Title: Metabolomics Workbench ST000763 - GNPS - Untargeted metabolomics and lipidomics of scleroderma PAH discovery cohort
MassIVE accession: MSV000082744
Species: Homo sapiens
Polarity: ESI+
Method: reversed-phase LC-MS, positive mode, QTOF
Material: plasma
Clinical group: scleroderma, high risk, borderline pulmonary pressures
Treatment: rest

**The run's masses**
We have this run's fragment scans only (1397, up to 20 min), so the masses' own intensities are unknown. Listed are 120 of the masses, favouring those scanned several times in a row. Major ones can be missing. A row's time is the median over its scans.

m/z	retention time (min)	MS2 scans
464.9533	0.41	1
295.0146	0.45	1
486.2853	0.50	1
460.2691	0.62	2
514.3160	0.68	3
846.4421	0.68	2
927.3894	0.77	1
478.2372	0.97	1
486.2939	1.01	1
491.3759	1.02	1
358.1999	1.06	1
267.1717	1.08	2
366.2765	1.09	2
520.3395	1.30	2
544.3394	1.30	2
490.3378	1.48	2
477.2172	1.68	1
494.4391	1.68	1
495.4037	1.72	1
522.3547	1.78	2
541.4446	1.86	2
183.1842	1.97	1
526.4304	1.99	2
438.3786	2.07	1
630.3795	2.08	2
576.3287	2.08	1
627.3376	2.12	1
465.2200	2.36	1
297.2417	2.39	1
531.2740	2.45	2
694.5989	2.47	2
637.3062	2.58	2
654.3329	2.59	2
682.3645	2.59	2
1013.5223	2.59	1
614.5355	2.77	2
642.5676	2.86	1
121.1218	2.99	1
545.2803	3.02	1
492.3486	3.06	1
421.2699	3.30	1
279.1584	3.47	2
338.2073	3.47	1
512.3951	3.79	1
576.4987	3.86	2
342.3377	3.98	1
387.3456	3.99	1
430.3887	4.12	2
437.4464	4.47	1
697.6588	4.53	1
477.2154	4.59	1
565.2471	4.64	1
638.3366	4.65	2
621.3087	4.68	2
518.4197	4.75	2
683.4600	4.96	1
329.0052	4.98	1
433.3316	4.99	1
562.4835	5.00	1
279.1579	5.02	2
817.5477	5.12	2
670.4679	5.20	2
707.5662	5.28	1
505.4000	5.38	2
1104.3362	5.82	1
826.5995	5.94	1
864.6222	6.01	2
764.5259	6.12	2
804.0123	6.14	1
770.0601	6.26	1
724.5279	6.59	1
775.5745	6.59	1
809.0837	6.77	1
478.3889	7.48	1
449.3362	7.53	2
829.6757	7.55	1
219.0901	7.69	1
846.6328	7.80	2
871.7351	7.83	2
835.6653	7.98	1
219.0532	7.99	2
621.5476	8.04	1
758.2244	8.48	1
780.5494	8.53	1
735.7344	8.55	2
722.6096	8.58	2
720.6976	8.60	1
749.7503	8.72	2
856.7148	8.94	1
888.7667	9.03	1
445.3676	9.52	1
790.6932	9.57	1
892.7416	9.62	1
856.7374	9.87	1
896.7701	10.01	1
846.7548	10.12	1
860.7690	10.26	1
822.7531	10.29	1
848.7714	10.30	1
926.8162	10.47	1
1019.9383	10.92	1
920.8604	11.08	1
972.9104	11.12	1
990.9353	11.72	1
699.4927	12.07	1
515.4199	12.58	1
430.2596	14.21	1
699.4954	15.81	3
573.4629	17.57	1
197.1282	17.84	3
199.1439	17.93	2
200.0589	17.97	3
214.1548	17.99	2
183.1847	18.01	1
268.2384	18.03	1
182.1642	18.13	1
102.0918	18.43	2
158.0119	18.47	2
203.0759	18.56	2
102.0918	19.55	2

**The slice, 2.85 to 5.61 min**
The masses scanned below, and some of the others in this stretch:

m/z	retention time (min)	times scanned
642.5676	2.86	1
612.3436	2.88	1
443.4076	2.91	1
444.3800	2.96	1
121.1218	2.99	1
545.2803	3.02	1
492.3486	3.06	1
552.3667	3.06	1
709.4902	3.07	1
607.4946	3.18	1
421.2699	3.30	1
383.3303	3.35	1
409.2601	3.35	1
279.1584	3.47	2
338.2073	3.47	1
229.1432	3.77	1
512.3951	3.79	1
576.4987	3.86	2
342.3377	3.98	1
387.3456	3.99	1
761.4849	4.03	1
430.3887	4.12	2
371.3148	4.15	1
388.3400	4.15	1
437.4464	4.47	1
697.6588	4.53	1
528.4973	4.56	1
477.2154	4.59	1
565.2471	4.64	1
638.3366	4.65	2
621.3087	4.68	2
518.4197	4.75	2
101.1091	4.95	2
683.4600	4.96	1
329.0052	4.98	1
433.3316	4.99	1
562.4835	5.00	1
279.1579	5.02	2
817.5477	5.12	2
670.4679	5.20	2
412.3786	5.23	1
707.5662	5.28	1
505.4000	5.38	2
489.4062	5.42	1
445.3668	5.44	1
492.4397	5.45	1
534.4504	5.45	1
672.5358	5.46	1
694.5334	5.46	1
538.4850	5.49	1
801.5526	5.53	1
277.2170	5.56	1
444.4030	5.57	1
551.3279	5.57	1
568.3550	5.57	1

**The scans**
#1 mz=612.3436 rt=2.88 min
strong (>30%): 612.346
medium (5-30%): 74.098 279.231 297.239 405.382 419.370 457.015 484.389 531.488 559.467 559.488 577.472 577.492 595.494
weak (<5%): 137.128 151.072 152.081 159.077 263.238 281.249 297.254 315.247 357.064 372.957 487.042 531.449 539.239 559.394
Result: Low-mass fragments fit 159.077 C6H11N2O3+. No formula scored well. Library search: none.

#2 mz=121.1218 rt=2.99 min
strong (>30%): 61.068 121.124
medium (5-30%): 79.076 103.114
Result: Tentative composition C6H17O2+. Some main peaks are unassigned, so the spectrum may be mixed.

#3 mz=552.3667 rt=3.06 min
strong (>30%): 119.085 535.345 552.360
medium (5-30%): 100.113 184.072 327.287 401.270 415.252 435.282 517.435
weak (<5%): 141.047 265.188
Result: Low-mass fragments fit 119.085 C9H11+, 100.113 C6H14N+. No formula scored well. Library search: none.

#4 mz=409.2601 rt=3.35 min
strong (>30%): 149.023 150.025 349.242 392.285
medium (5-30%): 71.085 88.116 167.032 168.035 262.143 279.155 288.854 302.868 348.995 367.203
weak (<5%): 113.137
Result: Neutral losses: C2H4O2 to 349.242. Low-mass fragments fit 71.085 C5H11+. No formula scored well. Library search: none.

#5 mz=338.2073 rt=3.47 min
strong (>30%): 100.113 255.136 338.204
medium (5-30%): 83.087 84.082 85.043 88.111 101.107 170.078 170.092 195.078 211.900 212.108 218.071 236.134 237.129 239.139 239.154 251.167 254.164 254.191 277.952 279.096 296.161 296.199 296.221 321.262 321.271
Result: Neutral losses: C2H2O to 296.199, C3H6 to 296.161. Low-mass fragments fit 101.107 C5H13N2+, 100.113 C6H14N+, 84.082 C5H10N+, 83.087 C6H11+. Often a marker: 84.082 (lysine or pipecolate immonium); isomers are possible. Formula candidates: C17H28N3O4+ 0.34. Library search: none.

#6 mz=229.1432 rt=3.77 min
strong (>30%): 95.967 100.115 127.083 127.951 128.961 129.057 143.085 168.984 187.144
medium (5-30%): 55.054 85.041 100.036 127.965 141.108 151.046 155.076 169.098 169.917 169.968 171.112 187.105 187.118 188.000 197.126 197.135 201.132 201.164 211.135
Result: Low-mass fragments fit 55.054 C4H7+. No formula scored well. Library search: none.

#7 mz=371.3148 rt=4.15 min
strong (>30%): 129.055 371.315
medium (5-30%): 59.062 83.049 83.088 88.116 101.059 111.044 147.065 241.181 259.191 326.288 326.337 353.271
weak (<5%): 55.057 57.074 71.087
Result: Level 3: C22H42O4 | [M+H]+ | Di(2-ethylhexyl) adipate or isomer | CCCCC(CC)COC(=O)CCCCC(=O)OCC(CC)CCCC. Compound class: Lipids and lipid-like molecules > Fatty Acyls.
Peak formulas, by exact mass: m/z 83.049 C5H7O+ | m/z 101.059 C5H9O2+ | m/z 111.044 C6H7O2+ | m/z 129.055 C6H9O3+ | m/z 147.065 C6H11O4+ | m/z 241.181 C14H25O3+ | m/z 259.191 C14H27O4+ | m/z 371.315 C22H43O4+ precursor

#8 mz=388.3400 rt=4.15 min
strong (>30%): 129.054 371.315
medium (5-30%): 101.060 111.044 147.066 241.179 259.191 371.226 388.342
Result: Elutes with scan 7, and the two masses fit one molecule, C22H42O4, as [M+H]+ there and [M+NH4]+ here. Likely Di(2-ethylhexyl) adipate, CCCCC(CC)COC(=O)CCCCC(=O)OCC(CC)CCCC (C22H42O4, [M+NH4]+). Estimated probability 0.85. Likely class: Fatty Acyls.
Chance of each structure for C22H42O4 [M+NH4]+: 0.85 Di(2-ethylhexyl) adipate, CCCCC(CC)COC(=O)CCCCC(=O)OCC(CC)CCCC | 0.07 Dioctyl adipate, CCCCCCCCOC(=O)CCCCC(=O)OCCCCCCCC | 0.08 not listed
Peak formulas, by exact mass: m/z 101.060 C5H9O2+ | m/z 111.044 C6H7O2+ | m/z 129.054 C6H9O3+ | m/z 147.066 C6H11O4+ | m/z 259.191 C14H27O4+ | m/z 371.315 C22H43O4+ (NH3 lost) | m/z 388.342 C22H46NO4+ precursor

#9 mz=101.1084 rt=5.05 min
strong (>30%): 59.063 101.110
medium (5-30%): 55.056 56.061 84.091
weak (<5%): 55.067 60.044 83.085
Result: Neutral losses: C3H6 to 59.063. No formula scored well. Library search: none.

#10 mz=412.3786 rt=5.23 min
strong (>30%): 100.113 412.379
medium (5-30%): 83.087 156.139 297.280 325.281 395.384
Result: The ion is C25H50NO3+. Estimated probability 0.98.
Peak formulas, by exact mass: m/z 100.113 C6H14N+ | m/z 156.139 C9H18NO+ | m/z 297.280 C19H37O2+ | m/z 412.379 C25H50NO3+ precursor

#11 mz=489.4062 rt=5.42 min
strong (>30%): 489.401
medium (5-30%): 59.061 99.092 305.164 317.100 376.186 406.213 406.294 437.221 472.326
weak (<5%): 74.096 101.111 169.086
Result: Low-mass fragments fit 99.092 C5H11N2+, 74.096 C4H12N+, 59.061 C2H7N2+. No formula scored well. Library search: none.

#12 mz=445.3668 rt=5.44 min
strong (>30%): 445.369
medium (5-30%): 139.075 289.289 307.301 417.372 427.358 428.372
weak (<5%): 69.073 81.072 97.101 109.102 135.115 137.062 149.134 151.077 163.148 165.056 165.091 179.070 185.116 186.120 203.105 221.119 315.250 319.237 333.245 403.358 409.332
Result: Tentative composition C29H49O3+. Estimated probability 0.75.
Chance of each structure for C29H48O3 [M+H]+: 0.07 Cc1c(C)c2c(c(C)c1O)CC(=O)C(C)(CCCC(C)CCCC(C)CCCC(C)C)O2 | 0.06 Cc1c(C)c2c(c(C=O)c1O)CCC(C)(CCCC(C)CCCC(C)CCCC(C)C)O2 | 0.04 Cc1c(C)c2c(c(C)c1O)C(=O)CC(C)(CCCC(C)CCCC(C)CCCC(C)C)O2 | 0.83 not listed
Peak formulas, by exact mass: m/z 97.101 C7H13+ | m/z 139.075 C8H11O2+ | m/z 163.148 C12H19+ | m/z 165.056 C9H9O3+ | m/z 165.091 C10H13O2+ | m/z 179.070 C10H11O3+ | m/z 289.289 C21H37+ | m/z 307.301 C21H39O+ | m/z 403.358 C27H47O2+ (C2H2O lost) | m/z 417.372 C28H49O2+ (CO lost) | m/z 427.358 C29H47O2+ (H2O lost) | m/z 445.369 C29H49O3+ precursor

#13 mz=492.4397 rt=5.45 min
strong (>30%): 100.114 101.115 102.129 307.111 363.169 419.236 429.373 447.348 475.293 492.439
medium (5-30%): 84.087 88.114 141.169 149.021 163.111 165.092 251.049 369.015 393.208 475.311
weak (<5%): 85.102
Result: Tentative composition C31H58NO3+. This scan alone may not settle the call.

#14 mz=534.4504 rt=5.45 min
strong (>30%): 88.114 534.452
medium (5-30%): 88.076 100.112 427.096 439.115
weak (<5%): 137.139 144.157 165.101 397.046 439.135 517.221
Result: Low-mass fragments fit 100.112 C6H14N+, 88.076 C4H10NO+. No formula scored well. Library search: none.

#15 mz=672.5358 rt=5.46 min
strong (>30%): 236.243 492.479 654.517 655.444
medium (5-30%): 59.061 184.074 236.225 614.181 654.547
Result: Tentative composition C38H74NO8+. This scan alone may not settle the call.

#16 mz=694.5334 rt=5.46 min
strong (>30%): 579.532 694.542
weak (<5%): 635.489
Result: Likely inorganic or metal-containing ion. Estimated probability 0.80.

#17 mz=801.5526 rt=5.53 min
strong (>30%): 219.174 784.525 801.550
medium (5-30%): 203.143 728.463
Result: [M+NH4]+ of C48H69N3O6; best candidate, uncertain: Irganox 3114, CC(C)(C)c1cc(Cn2c(=O)n(Cc3cc(C(C)(C)C)c(O)c(C(C)(C)C)c3)c(=O)n(Cc3cc(C(C)(C)C)c(O)c(C(C)(C)C)c3)c2=O)cc(C(C)(C)C)c1O. Estimated probability 0.66. Likely class: Benzene and substituted derivatives.
Chance of each structure for C48H69N3O6 [M+NH4]+: 0.66 Irganox 3114, CC(C)(C)c1cc(Cn2c(=O)n(Cc3cc(C(C)(C)C)c(O)c(C(C)(C)C)c3)c(=O)n(Cc3cc(C(C)(C)C)c(O)c(C(C)(C)C)c3)c2=O)cc(C(C)(C)C)c1O | 0.34 not listed
Peak formulas, by exact mass: m/z 203.143 C14H19O+ | m/z 219.174 C15H23O+ | m/z 728.463 C44H62N3O6+ (C4H11N lost) | m/z 784.525 C48H70N3O6+ (NH3 lost) | m/z 801.550 C48H73N4O6+ precursor

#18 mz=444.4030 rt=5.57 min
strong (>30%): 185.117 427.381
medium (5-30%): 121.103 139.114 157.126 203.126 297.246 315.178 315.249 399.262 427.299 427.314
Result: Tentative composition C26H54NO4+. This ion alone may not settle the call. Estimated probability 0.66.
Peak formulas, by exact mass: m/z 185.117 C10H17O3+ | m/z 427.381 C26H51O4+ (NH3 lost)

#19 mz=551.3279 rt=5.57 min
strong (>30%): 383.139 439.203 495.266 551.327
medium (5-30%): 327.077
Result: [M+H]+ of C34H47O4P; best candidate, uncertain: bis(2,4-ditert-butylphenyl) phenyl phosphate, CC(C)(C)c1ccc(OP(=O)(Oc2ccccc2)Oc2ccc(C(C)(C)C)cc2C(C)(C)C)c(C(C)(C)C)c1. Estimated probability 0.55. Likely class: Organic phosphoric acids and derivatives.
Chance of each structure for C34H47O4P [M+H]+: 0.55 bis(2,4-ditert-butylphenyl) phenyl phosphate, CC(C)(C)c1ccc(OP(=O)(Oc2ccccc2)Oc2ccc(C(C)(C)C)cc2C(C)(C)C)c(C(C)(C)C)c1 | 0.45 not listed
Peak formulas, by exact mass: m/z 327.077 C18H16O4P+ | m/z 383.139 C22H24O4P+ | m/z 439.203 C26H32O4P+ | m/z 495.266 C30H40O4P+ (C4H8 lost) | m/z 551.327 C34H48O4P+ precursor

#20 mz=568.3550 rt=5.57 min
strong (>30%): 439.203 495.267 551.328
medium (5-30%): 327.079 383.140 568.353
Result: Elutes with scan 19, and the two masses fit one molecule, C34H47O4P, as [M+H]+ there and [M+NH4]+ here. So this ion is probably C34H51NO4P+.
Chance of each structure for C34H47O4P [M+NH4]+: 0.22 bis(2,4-ditert-butylphenyl) phenyl phosphate, CC(C)(C)c1ccc(OP(=O)(Oc2ccccc2)Oc2ccc(C(C)(C)C)cc2C(C)(C)C)c(C(C)(C)C)c1 | 0.12 CC(C)(C)c1ccc(OP(=O)(Oc2ccc(C(C)(C)C)cc2)Oc2ccc(C(C)(C)C)cc2C(C)(C)C)cc1 (in silico) | 0.66 not listed
Peak formulas, by exact mass: m/z 327.079 C18H16O4P+ | m/z 383.140 C22H24O4P+ | m/z 439.203 C26H32O4P+ | m/z 495.267 C30H40O4P+ (C4H11N lost) | m/z 551.328 C34H48O4P+ (NH3 lost) | m/z 568.353 C34H51NO4P+ precursor

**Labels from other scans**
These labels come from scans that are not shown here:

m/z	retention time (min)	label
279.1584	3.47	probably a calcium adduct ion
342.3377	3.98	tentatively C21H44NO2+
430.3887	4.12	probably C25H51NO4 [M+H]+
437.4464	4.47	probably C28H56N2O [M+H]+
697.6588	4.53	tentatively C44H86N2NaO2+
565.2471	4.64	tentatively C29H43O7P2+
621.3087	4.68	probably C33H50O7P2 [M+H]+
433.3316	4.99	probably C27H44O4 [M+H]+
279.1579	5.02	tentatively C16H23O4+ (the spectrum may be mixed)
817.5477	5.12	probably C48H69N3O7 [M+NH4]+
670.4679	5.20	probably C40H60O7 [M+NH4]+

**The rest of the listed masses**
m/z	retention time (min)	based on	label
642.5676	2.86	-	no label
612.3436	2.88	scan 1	no label
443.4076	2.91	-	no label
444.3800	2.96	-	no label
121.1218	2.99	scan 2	tentatively C6H17O2+ (the spectrum may be mixed)
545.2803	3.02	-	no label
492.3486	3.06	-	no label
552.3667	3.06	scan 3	no label
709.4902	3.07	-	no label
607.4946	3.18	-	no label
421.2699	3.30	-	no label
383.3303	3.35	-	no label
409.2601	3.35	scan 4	no label
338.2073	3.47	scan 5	no label
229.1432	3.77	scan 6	no label
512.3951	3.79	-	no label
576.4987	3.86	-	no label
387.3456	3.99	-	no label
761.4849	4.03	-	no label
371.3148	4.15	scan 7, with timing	probably [M+H]+ of the molecule that gives 388.3400 (likely Di(2-ethylhexyl) adipate), usually a lab contaminant
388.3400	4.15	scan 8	likely Di(2-ethylhexyl) adipate, C22H42O4 [M+NH4]+, usually a lab contaminant
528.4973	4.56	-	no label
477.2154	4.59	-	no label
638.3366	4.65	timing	probably [M+NH4]+ of the molecule that gives 621.3087 (C33H50O7P2)
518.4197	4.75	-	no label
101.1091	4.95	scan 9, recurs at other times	no label (perhaps background, or a peak's tail)
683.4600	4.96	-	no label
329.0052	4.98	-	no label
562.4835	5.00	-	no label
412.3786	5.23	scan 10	C25H50NO3+
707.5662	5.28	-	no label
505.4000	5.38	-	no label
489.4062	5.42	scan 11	no label
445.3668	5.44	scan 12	tentatively C29H49O3+
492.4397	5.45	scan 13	tentatively C31H58NO3+
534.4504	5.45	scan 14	no label
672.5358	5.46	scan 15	tentatively C38H74NO8+
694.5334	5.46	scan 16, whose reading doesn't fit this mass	no label
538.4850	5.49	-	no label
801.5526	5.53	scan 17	tentatively Irganox 3114, C48H69N3O6 [M+NH4]+, usually a lab contaminant
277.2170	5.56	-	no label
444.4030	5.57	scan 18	tentatively C26H54NO4+
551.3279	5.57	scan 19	tentatively bis(2,4-ditert-butylphenyl) phenyl phosphate, C34H47O4P [M+H]+, usually a lab contaminant
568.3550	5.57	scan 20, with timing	probably [M+NH4]+ of the molecule that gives 551.3279 (tentatively bis(2,4-ditert-butylphenyl) phenyl phosphate), usually a lab contaminant

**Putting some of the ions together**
- At 4.15 min, 2 masses probably come from one molecule, likely Di(2-ethylhexyl) adipate (C22H42O4), usually a lab contaminant: 388.3400 [M+NH4]+ and 371.3148 [M+H]+.
- At 4.68 min, 2 masses probably come from one molecule, C33H50O7P2: 621.3087 [M+H]+ and 638.3366 [M+NH4]+.
- At 5.57 min, 2 masses probably come from one molecule, tentatively bis(2,4-ditert-butylphenyl) phenyl phosphate (C34H47O4P), usually a lab contaminant: 551.3279 [M+H]+ and 568.3550 [M+NH4]+.